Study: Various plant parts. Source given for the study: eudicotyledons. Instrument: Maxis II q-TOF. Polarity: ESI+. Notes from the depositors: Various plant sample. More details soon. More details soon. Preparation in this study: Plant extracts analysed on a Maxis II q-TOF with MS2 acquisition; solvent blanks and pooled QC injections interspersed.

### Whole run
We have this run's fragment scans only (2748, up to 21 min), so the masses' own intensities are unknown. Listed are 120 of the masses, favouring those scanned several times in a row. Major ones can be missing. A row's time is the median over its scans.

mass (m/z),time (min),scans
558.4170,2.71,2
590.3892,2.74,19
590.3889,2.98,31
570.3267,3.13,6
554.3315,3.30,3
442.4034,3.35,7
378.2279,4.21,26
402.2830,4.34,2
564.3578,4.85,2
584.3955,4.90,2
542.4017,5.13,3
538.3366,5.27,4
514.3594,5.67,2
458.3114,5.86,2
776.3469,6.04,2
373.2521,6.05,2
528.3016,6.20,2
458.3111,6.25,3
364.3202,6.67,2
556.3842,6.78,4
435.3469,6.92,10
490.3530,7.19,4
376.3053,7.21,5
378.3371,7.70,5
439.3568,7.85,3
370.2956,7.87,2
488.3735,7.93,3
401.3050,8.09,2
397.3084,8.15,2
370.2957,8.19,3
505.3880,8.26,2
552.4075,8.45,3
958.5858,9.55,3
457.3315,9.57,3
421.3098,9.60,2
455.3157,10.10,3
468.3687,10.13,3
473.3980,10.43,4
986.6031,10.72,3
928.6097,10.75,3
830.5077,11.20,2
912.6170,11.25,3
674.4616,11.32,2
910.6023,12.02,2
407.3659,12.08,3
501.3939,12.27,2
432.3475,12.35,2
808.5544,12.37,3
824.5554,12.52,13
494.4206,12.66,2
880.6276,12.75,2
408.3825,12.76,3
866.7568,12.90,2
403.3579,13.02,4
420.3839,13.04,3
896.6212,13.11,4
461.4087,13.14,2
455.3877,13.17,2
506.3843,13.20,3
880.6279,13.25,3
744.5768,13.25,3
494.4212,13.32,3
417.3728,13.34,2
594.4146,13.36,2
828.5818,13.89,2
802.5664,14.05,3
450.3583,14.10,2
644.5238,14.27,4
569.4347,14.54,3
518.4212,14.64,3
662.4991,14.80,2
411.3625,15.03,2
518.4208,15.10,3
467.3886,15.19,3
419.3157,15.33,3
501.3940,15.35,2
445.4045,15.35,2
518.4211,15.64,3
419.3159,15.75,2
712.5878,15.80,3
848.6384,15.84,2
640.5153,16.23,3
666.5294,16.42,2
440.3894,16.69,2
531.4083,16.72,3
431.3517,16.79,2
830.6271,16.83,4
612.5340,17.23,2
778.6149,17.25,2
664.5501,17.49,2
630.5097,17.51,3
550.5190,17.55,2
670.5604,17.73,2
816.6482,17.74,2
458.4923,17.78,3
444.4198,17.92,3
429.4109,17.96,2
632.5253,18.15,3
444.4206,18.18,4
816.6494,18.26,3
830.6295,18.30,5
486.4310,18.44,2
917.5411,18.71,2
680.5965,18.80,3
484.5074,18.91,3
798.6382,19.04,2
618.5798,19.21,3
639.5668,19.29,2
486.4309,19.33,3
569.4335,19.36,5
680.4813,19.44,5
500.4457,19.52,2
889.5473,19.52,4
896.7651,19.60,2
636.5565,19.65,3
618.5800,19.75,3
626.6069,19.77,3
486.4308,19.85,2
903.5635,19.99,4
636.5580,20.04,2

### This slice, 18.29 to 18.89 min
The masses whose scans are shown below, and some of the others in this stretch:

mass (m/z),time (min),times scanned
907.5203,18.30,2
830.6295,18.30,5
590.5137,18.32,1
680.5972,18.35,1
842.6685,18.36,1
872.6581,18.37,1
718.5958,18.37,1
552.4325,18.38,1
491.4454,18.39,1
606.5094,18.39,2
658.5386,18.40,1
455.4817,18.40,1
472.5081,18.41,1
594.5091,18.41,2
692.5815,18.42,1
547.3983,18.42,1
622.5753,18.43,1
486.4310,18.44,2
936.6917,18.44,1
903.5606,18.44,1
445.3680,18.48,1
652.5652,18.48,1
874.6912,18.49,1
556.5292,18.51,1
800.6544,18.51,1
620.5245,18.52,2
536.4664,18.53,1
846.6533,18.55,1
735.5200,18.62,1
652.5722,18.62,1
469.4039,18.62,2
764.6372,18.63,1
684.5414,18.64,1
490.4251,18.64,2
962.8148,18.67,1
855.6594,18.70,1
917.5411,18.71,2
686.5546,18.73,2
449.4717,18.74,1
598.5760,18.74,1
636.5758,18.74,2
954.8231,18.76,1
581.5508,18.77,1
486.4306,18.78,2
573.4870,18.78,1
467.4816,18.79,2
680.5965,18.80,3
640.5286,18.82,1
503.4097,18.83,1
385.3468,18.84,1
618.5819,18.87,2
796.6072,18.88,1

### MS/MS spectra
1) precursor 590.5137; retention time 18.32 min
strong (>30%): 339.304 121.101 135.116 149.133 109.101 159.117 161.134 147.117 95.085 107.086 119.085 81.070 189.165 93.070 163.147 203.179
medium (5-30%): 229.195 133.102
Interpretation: Tentative composition C37H68NO4+. Estimated probability 0.60.
Peak formulas, by exact mass: m/z 229.195 C17H25+; m/z 189.165 C14H21+; m/z 119.085 C9H11+; m/z 109.101 C8H13+; m/z 107.086 C8H11+; m/z 95.085 C7H11+; m/z 93.070 C7H9+; m/z 81.070 C6H9+
Chance of each structure for C37H64O4 [M+NH4]+: 0.04 CCC=CCC=CCC=CCC=CCCCCCCCCCCCCC(=O)OC(CCCC)CCCCCC(=O)O; 0.04 CCC=CCC=CCC=CCC=CCCCCCCC(=O)OC(CCCCCCCC)CCCCCCCC(=O)O; 0.03 CCC=CCC=CCC=CCC=CCCCCCCCCCCC(=O)OC(CCCCCC)CCCCCC(=O)O; 0.89 something else

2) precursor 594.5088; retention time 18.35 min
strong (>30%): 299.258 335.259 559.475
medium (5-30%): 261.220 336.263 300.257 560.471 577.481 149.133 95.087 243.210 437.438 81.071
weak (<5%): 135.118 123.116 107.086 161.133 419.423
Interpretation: Lipid: DG 15:0_18:3 (C36H64O5, [M+NH4]+). Double-bond positions are not determined.
Peak formulas, by exact mass: m/z 577.481 C36H65O5+ (loss of NH3); m/z 335.259 C21H35O3+; m/z 299.258 C18H35O3+; m/z 243.210 C18H27+; m/z 107.086 C8H11+

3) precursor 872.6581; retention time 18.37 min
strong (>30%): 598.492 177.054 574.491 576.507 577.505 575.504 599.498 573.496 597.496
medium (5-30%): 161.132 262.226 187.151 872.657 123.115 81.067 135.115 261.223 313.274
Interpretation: No formula scored well. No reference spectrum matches.

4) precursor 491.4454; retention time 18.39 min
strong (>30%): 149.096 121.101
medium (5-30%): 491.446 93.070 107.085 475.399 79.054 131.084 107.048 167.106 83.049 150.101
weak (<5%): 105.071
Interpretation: Formula only (level 4): C32H58O3, [M+H]+.
Peak formulas, by exact mass: m/z 491.446 C32H59O3+ precursor; m/z 167.106 C10H15O2+; m/z 149.096 C10H13O+; m/z 107.085 C8H11+; m/z 107.048 C7H7O+; m/z 93.070 C7H9+; m/z 83.049 C5H7O+; m/z 79.054 C6H7+

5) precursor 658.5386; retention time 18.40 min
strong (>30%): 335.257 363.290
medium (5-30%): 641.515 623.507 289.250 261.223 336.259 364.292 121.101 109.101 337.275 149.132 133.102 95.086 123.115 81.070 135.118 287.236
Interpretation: diacylglycerol; DG 18:3_20:3; C41H68O5; [M+NH4]+.
Peak formulas, by exact mass: m/z 641.515 C41H69O5+ (loss of NH3); m/z 363.290 C23H39O3+; m/z 335.257 C21H35O3+; m/z 287.236 C20H31O+; m/z 109.101 C8H13+; m/z 95.086 C7H11+; m/z 81.070 C6H9+

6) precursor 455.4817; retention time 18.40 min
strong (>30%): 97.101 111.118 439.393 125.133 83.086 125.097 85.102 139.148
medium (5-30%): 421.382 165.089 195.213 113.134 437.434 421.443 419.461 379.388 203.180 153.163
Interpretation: Tentative composition C30H63O2+.

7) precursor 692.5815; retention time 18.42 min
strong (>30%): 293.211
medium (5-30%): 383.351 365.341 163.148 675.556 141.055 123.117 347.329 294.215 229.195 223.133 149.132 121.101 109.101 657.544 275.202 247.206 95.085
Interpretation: Tentative composition C42H78NO6+. Estimated probability 0.88.
Peak formulas, by exact mass: m/z 675.556 C42H75O6+ (loss of NH3); m/z 657.544 C42H73O5+ (loss of H2O + NH3); m/z 383.351 C24H47O3+; m/z 365.341 C24H45O2+; m/z 347.329 C24H43O+; m/z 293.211 C18H29O3+; m/z 275.202 C18H27O2+; m/z 247.206 C17H27O+; m/z 229.195 C17H25+; m/z 223.133 C13H19O3+; m/z 141.055 C7H9O3+; m/z 109.101 C8H13+; m/z 95.085 C7H11+

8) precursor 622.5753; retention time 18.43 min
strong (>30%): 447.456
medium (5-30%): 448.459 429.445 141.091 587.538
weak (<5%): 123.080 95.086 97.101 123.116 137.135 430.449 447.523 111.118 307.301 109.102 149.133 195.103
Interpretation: Ion C39H76NO4+, likely [M+NH4]+ of C39H72O4; structure open. Estimated probability 0.80.
Peak formulas, by exact mass: m/z 587.538 C39H71O3+ (loss of H2O + NH3); m/z 447.456 C31H59O+; m/z 429.445 C31H57+; m/z 141.091 C8H13O2+; m/z 123.080 C8H11O+; m/z 95.086 C7H11+

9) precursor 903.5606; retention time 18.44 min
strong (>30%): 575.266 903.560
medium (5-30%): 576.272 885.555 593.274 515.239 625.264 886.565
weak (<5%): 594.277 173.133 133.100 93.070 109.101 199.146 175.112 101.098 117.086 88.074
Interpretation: Tentative composition C55H75N4O7+. Estimated probability 0.57. Class: Tetrapyrroles and derivatives.
Peak formulas, by exact mass: m/z 903.560 C55H75N4O7+ precursor; m/z 885.555 C55H73N4O6+ (loss of H2O); m/z 625.264 C35H37N4O7+; m/z 593.274 C35H37N4O5+; m/z 575.266 C35H35N4O4+

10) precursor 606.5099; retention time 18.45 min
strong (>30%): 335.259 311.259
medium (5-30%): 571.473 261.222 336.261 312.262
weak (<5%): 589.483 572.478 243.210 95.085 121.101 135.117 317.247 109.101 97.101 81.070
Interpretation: diacylglycerol; DG 16:1_18:3; C37H64O5; [M+NH4]+.
Peak formulas, by exact mass: m/z 589.483 C37H65O5+ (loss of NH3); m/z 571.473 C37H63O4+ (loss of H2O + NH3); m/z 335.259 C21H35O3+; m/z 311.259 C19H35O3+; m/z 261.222 C18H29O+; m/z 243.210 C18H27+

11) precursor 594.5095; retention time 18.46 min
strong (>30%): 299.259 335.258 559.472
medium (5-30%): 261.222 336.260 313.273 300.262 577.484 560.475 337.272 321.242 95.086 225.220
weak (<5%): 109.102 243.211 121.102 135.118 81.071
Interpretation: Level 3: DG 15:0_18:3 | C36H64O5 | [M+NH4]+.
Peak formulas, by exact mass: m/z 577.484 C36H65O5+ (loss of NH3); m/z 559.472 C36H63O4+ (loss of H2O + NH3); m/z 337.272 C21H37O3+; m/z 335.258 C21H35O3+; m/z 321.242 C20H33O3+; m/z 313.273 C19H37O3+; m/z 299.259 C18H35O3+; m/z 261.222 C18H29O+; m/z 243.211 C18H27+; m/z 225.220 C15H29O+; m/z 109.102 C8H13+; m/z 95.086 C7H11+

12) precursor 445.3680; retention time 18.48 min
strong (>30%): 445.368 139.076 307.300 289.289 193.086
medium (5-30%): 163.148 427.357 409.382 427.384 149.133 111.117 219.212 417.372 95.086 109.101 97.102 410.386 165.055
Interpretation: Ion formula C29H49O3+; adduct and structure open. Estimated probability 0.91.
Peak formulas, by exact mass: m/z 445.368 C29H49O3+ precursor; m/z 427.357 C29H47O2+ (loss of H2O); m/z 417.372 C28H49O2+ (loss of CO); m/z 307.300 C21H39O+; m/z 289.289 C21H37+; m/z 219.212 C16H27+; m/z 193.086 C11H13O3+; m/z 165.055 C9H9O3+; m/z 139.076 C8H11O2+; m/z 111.117 C8H15+; m/z 109.101 C8H13+; m/z 97.102 C7H13+; m/z 95.086 C7H11+

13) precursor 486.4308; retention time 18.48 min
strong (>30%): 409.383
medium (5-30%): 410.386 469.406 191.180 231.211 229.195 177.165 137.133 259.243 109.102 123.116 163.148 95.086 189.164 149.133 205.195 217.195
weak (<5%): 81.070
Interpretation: Ion C32H56NO2+, likely [M+NH4]+ of C32H52O2; structure open. Estimated probability 0.92. Class: Prenol lipids.
Peak formulas, by exact mass: m/z 469.406 C32H53O2+ (loss of NH3); m/z 409.383 C30H49+ (loss of C2H7NO2); m/z 259.243 C19H31+; m/z 231.211 C17H27+; m/z 229.195 C17H25+; m/z 217.195 C16H25+; m/z 205.195 C15H25+; m/z 191.180 C14H23+; m/z 189.164 C14H21+; m/z 137.133 C10H17+; m/z 109.102 C8H13+; m/z 95.086 C7H11+; m/z 81.070 C6H9+
Chance of each structure for C32H52O2 [M+NH4]+: 0.19 lupeol acetate, C=C(C)C1CCC2(C)CCC3(C)C(CCC4C5(C)CCC(OC(C)=O)C(C)(C)C5CCC43C)C12; 0.12 taraxasterol acetate, C=C1CCC2(C)CCC3(C)C(CCC4C5(C)CCC(OC(C)=O)C(C)(C)C5CCC43C)C2C1C; 0.09 Germanicol acetate, CC(=O)OC1CCC2(C)C(CCC3(C)C2CCC2C4=CC(C)(C)CCC4(C)CCC23C)C1(C)C; 0.60 something else

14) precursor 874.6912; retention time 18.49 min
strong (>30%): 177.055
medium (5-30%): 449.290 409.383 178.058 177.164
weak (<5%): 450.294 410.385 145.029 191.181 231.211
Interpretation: Ion C56H92NO6+, likely [M+NH4]+ of C56H88O6; structure open. Estimated probability 0.73. Class: Prenol lipids.
Peak formulas, by exact mass: m/z 449.290 C26H41O6+; m/z 409.383 C30H49+; m/z 177.164 C13H21+; m/z 177.055 C10H9O3+

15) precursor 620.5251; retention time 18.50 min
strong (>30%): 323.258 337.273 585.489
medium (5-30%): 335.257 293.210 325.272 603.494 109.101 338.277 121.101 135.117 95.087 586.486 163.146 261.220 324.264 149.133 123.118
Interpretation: Fragments are those of a diacylglycerol. Mass fits DG 17:2_18:2, C38H66O5, as [M+NH4]+.
Peak formulas, by exact mass: m/z 585.489 C38H65O4+ (loss of H2O + NH3); m/z 337.273 C21H37O3+; m/z 335.257 C21H35O3+; m/z 323.258 C20H35O3+; m/z 293.210 C18H29O3+; m/z 261.220 C18H29O+; m/z 109.101 C8H13+

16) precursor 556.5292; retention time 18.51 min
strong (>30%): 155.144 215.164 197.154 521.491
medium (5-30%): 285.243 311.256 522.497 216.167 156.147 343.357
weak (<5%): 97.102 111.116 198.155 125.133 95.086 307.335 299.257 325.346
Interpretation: Ion C34H70NO4+, likely [M+NH4]+ of C34H66O4; structure open. Estimated probability 0.94. Class: Fatty Acyls.
Peak formulas, by exact mass: m/z 521.491 C34H65O3+ (loss of H2O + NH3); m/z 343.357 C22H47O2+; m/z 285.243 C17H33O3+; m/z 215.164 C12H23O3+; m/z 197.154 C12H21O2+; m/z 155.144 C10H19O+

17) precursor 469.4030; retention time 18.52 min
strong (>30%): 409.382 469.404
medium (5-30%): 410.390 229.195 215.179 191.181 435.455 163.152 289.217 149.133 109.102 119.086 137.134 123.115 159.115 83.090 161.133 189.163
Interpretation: Ion formula C32H53O2+; adduct and structure open. Estimated probability 0.99.
Peak formulas, by exact mass: m/z 469.404 C32H53O2+ precursor; m/z 410.390 C30H50+•; m/z 409.382 C30H49+ (loss of C2H4O2); m/z 229.195 C17H25+; m/z 215.179 C16H23+; m/z 189.163 C14H21+; m/z 119.086 C9H11+; m/z 109.102 C8H13+

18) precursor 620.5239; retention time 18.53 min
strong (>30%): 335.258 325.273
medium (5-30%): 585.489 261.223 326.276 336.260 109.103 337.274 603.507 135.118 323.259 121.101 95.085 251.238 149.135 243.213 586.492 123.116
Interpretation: [M+NH4]+ of DG 17:1_18:3, C38H66O5 (rule-based lipid annotation).
Peak formulas, by exact mass: m/z 585.489 C38H65O4+ (loss of H2O + NH3); m/z 337.274 C21H37O3+; m/z 335.258 C21H35O3+; m/z 325.273 C20H37O3+; m/z 323.259 C20H35O3+; m/z 251.238 C17H31O+; m/z 95.085 C7H11+

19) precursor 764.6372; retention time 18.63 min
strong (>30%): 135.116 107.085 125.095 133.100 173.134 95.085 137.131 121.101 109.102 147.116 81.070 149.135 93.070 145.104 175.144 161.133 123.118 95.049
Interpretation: Low-mass fragments fit 95.085 C7H11+, 95.049 C6H7O+, 93.070 C7H9+, 81.070 C6H9+. No formula scored well. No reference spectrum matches.

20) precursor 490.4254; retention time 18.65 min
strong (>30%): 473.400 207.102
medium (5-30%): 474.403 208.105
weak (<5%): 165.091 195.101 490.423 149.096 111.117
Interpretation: Ion formula C31H56NO3+; adduct and structure open. Estimated probability 1.00. Class: Prenol lipids.
Peak formulas, by exact mass: m/z 490.423 C31H56NO3+ precursor; m/z 473.400 C31H53O3+ (loss of NH3); m/z 207.102 C12H15O3+; m/z 195.101 C11H15O3+; m/z 165.091 C10H13O2+

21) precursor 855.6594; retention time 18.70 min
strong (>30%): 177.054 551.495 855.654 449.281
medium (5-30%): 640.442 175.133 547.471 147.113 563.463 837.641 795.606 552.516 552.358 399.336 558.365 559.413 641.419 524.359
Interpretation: No formula scored well. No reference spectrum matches.

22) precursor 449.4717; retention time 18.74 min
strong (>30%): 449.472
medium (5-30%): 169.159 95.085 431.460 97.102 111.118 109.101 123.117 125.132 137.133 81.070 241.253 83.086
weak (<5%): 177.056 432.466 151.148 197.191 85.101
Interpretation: Tentative composition C31H61O+. Estimated probability 0.79.
Peak formulas, by exact mass: m/z 449.472 C31H61O+ precursor; m/z 431.460 C31H59+ (loss of H2O); m/z 241.253 C16H33O+; m/z 197.191 C13H25O+; m/z 169.159 C11H21O+; m/z 151.148 C11H19+; m/z 125.132 C9H17+; m/z 111.118 C8H15+; m/z 109.101 C8H13+; m/z 97.102 C7H13+; m/z 95.085 C7H11+; m/z 85.101 C6H13+; m/z 83.086 C6H11+; m/z 81.070 C6H9+

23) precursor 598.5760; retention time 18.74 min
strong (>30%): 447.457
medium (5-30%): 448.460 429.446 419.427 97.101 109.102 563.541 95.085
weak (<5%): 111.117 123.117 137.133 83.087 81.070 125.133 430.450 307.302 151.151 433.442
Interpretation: Tentative composition C37H76NO4+. Some main peaks are unassigned, so the spectrum may be mixed.

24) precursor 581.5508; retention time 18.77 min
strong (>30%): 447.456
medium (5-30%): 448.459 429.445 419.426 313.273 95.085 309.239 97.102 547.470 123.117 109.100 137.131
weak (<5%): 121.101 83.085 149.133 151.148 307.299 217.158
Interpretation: Tentative composition C37H73O4+. Estimated probability 0.78.
Peak formulas, by exact mass: m/z 447.456 C31H59O+; m/z 419.426 C29H55O+; m/z 313.273 C19H37O3+; m/z 109.100 C8H13+; m/z 97.102 C7H13+; m/z 95.085 C7H11+; m/z 83.085 C6H11+

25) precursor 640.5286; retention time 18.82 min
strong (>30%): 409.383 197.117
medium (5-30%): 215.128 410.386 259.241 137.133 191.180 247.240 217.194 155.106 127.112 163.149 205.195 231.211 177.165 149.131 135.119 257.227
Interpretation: Ion C41H70NO4+, likely [M+NH4]+ of C41H66O4; structure open. Estimated probability 0.95. Class: Prenol lipids.
Peak formulas, by exact mass: m/z 409.383 C30H49+; m/z 257.227 C19H29+; m/z 231.211 C17H27+; m/z 217.194 C16H25+; m/z 215.128 C11H19O4+; m/z 205.195 C15H25+; m/z 197.117 C11H17O3+; m/z 191.180 C14H23+; m/z 177.165 C13H21+; m/z 155.106 C9H15O2+; m/z 137.133 C10H17+; m/z 127.112 C8H15O+

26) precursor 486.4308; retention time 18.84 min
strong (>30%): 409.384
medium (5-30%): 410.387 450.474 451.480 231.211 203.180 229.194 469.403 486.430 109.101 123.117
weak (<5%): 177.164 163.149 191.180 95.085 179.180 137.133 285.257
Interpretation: Ion C32H56NO2+, likely [M+NH4]+ of C32H52O2; structure open. Estimated probability 0.91. Class: Prenol lipids.
Peak formulas, by exact mass: m/z 486.430 C32H56NO2+ precursor; m/z 469.403 C32H53O2+ (loss of NH3); m/z 409.384 C30H49+ (loss of C2H7NO2); m/z 285.257 C21H33+; m/z 231.211 C17H27+; m/z 229.194 C17H25+; m/z 191.180 C14H23+; m/z 179.180 C13H23+; m/z 177.164 C13H21+; m/z 137.133 C10H17+; m/z 109.101 C8H13+; m/z 95.085 C7H11+
Chance of each structure for C32H52O2 [M+NH4]+: 0.18 lupeol acetate, C=C(C)C1CCC2(C)CCC3(C)C(CCC4C5(C)CCC(OC(C)=O)C(C)(C)C5CCC43C)C12; 0.12 taraxasterol acetate, C=C1CCC2(C)CCC3(C)C(CCC4C5(C)CCC(OC(C)=O)C(C)(C)C5CCC43C)C2C1C; 0.09 Germanicol acetate, CC(=O)OC1CCC2(C)C(CCC3(C)C2CCC2C4=CC(C)(C)CCC4(C)CCC23C)C1(C)C; 0.61 something else

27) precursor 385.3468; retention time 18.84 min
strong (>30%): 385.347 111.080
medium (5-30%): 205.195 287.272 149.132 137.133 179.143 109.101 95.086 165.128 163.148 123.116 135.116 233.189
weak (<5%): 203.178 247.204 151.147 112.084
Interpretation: Tentative composition C27H45O+. Estimated probability 0.75.
Peak formulas, by exact mass: m/z 385.347 C27H45O+ precursor; m/z 287.272 C21H35+ (loss of C6H10O); m/z 205.195 C15H25+; m/z 179.143 C12H19O+; m/z 165.128 C11H17O+; m/z 137.133 C10H17+; m/z 111.080 C7H11O+; m/z 109.101 C8H13+; m/z 95.086 C7H11+

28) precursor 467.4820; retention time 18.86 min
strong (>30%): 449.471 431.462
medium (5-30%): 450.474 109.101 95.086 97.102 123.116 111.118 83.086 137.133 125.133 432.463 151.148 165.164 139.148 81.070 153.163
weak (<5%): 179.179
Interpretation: Ion C31H63O2+, likely [M+H]+ of C31H62O2; structure open. Estimated probability 0.93. Class: Fatty Acyls.
Peak formulas, by exact mass: m/z 449.471 C31H61O+ (loss of H2O); m/z 431.462 C31H59+ (loss of 2 H2O); m/z 179.179 C13H23+; m/z 165.164 C12H21+; m/z 153.163 C11H21+; m/z 151.148 C11H19+; m/z 139.148 C10H19+; m/z 137.133 C10H17+; m/z 125.133 C9H17+; m/z 111.118 C8H15+; m/z 109.101 C8H13+; m/z 97.102 C7H13+; m/z 95.086 C7H11+; m/z 83.086 C6H11+; m/z 81.070 C6H9+

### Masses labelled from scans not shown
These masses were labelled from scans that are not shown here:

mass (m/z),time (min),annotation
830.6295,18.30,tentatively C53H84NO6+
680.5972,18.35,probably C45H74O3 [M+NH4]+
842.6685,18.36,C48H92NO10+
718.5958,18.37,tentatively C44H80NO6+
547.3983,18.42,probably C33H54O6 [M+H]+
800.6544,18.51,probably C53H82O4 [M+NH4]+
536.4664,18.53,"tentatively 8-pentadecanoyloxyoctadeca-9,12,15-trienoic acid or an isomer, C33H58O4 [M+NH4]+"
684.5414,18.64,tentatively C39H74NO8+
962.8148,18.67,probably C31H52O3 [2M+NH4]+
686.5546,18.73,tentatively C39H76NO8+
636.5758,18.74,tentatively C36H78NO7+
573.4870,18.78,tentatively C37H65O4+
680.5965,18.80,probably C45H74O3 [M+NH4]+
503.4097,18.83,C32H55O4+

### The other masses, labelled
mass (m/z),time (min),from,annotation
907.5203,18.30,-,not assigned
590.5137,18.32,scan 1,tentatively C37H68NO4+
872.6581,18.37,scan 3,not assigned
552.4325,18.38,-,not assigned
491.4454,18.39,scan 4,probably C32H58O3 [M+H]+
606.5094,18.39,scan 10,"DG 16:1_18:3, C37H64O5 [M+NH4]+"
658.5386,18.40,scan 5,"DG 18:3_20:3, C41H68O5 [M+NH4]+"
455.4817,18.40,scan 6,tentatively C30H63O2+
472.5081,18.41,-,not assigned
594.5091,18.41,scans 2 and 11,"DG 15:0_18:3, C36H64O5 [M+NH4]+"
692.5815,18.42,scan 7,tentatively C42H78NO6+
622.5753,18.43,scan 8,probably C39H72O4 [M+NH4]+
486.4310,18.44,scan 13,probably C32H52O2 [M+NH4]+
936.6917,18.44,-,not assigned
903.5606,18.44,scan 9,tentatively C55H75N4O7+
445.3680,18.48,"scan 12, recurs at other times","C29H49O3+ (perhaps background, or a peak's tail)"
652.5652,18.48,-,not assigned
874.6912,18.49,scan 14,probably C56H88O6 [M+NH4]+
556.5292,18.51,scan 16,probably C34H66O4 [M+NH4]+
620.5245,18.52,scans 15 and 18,"DG 17:2_18:2, C38H66O5 [M+NH4]+"
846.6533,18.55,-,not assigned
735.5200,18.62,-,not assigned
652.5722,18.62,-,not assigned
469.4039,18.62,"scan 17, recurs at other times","C32H53O2+ (perhaps background, or a peak's tail)"
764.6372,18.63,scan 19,not assigned
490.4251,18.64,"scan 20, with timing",probably [M+NH4]+ of the molecule that gives 962.8148 (C31H52O3)
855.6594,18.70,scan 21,not assigned
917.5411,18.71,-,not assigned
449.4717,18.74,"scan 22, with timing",probably [M+H-H2O]+ of the molecule that gives 467.4816 (C31H62O2)
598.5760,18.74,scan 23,tentatively C37H76NO4+ (the spectrum may be mixed)
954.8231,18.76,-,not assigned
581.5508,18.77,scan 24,tentatively C37H73O4+
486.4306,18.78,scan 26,probably C32H52O2 [M+NH4]+
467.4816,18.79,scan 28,probably C31H62O2 [M+H]+
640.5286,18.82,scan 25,probably C41H66O4 [M+NH4]+
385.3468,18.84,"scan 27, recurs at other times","tentatively C27H45O+ (perhaps background, or a peak's tail)"
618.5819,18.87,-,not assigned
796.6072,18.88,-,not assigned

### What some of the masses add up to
- At 18.67 min, 2 masses probably come from one molecule, C31H52O3: 962.8148 [2M+NH4]+ and 490.4251 [M+NH4]+.
- At 18.79 min, 2 masses probably come from one molecule, C31H62O2: 467.4816 [M+H]+ and 449.4717 [M+H-H2O]+.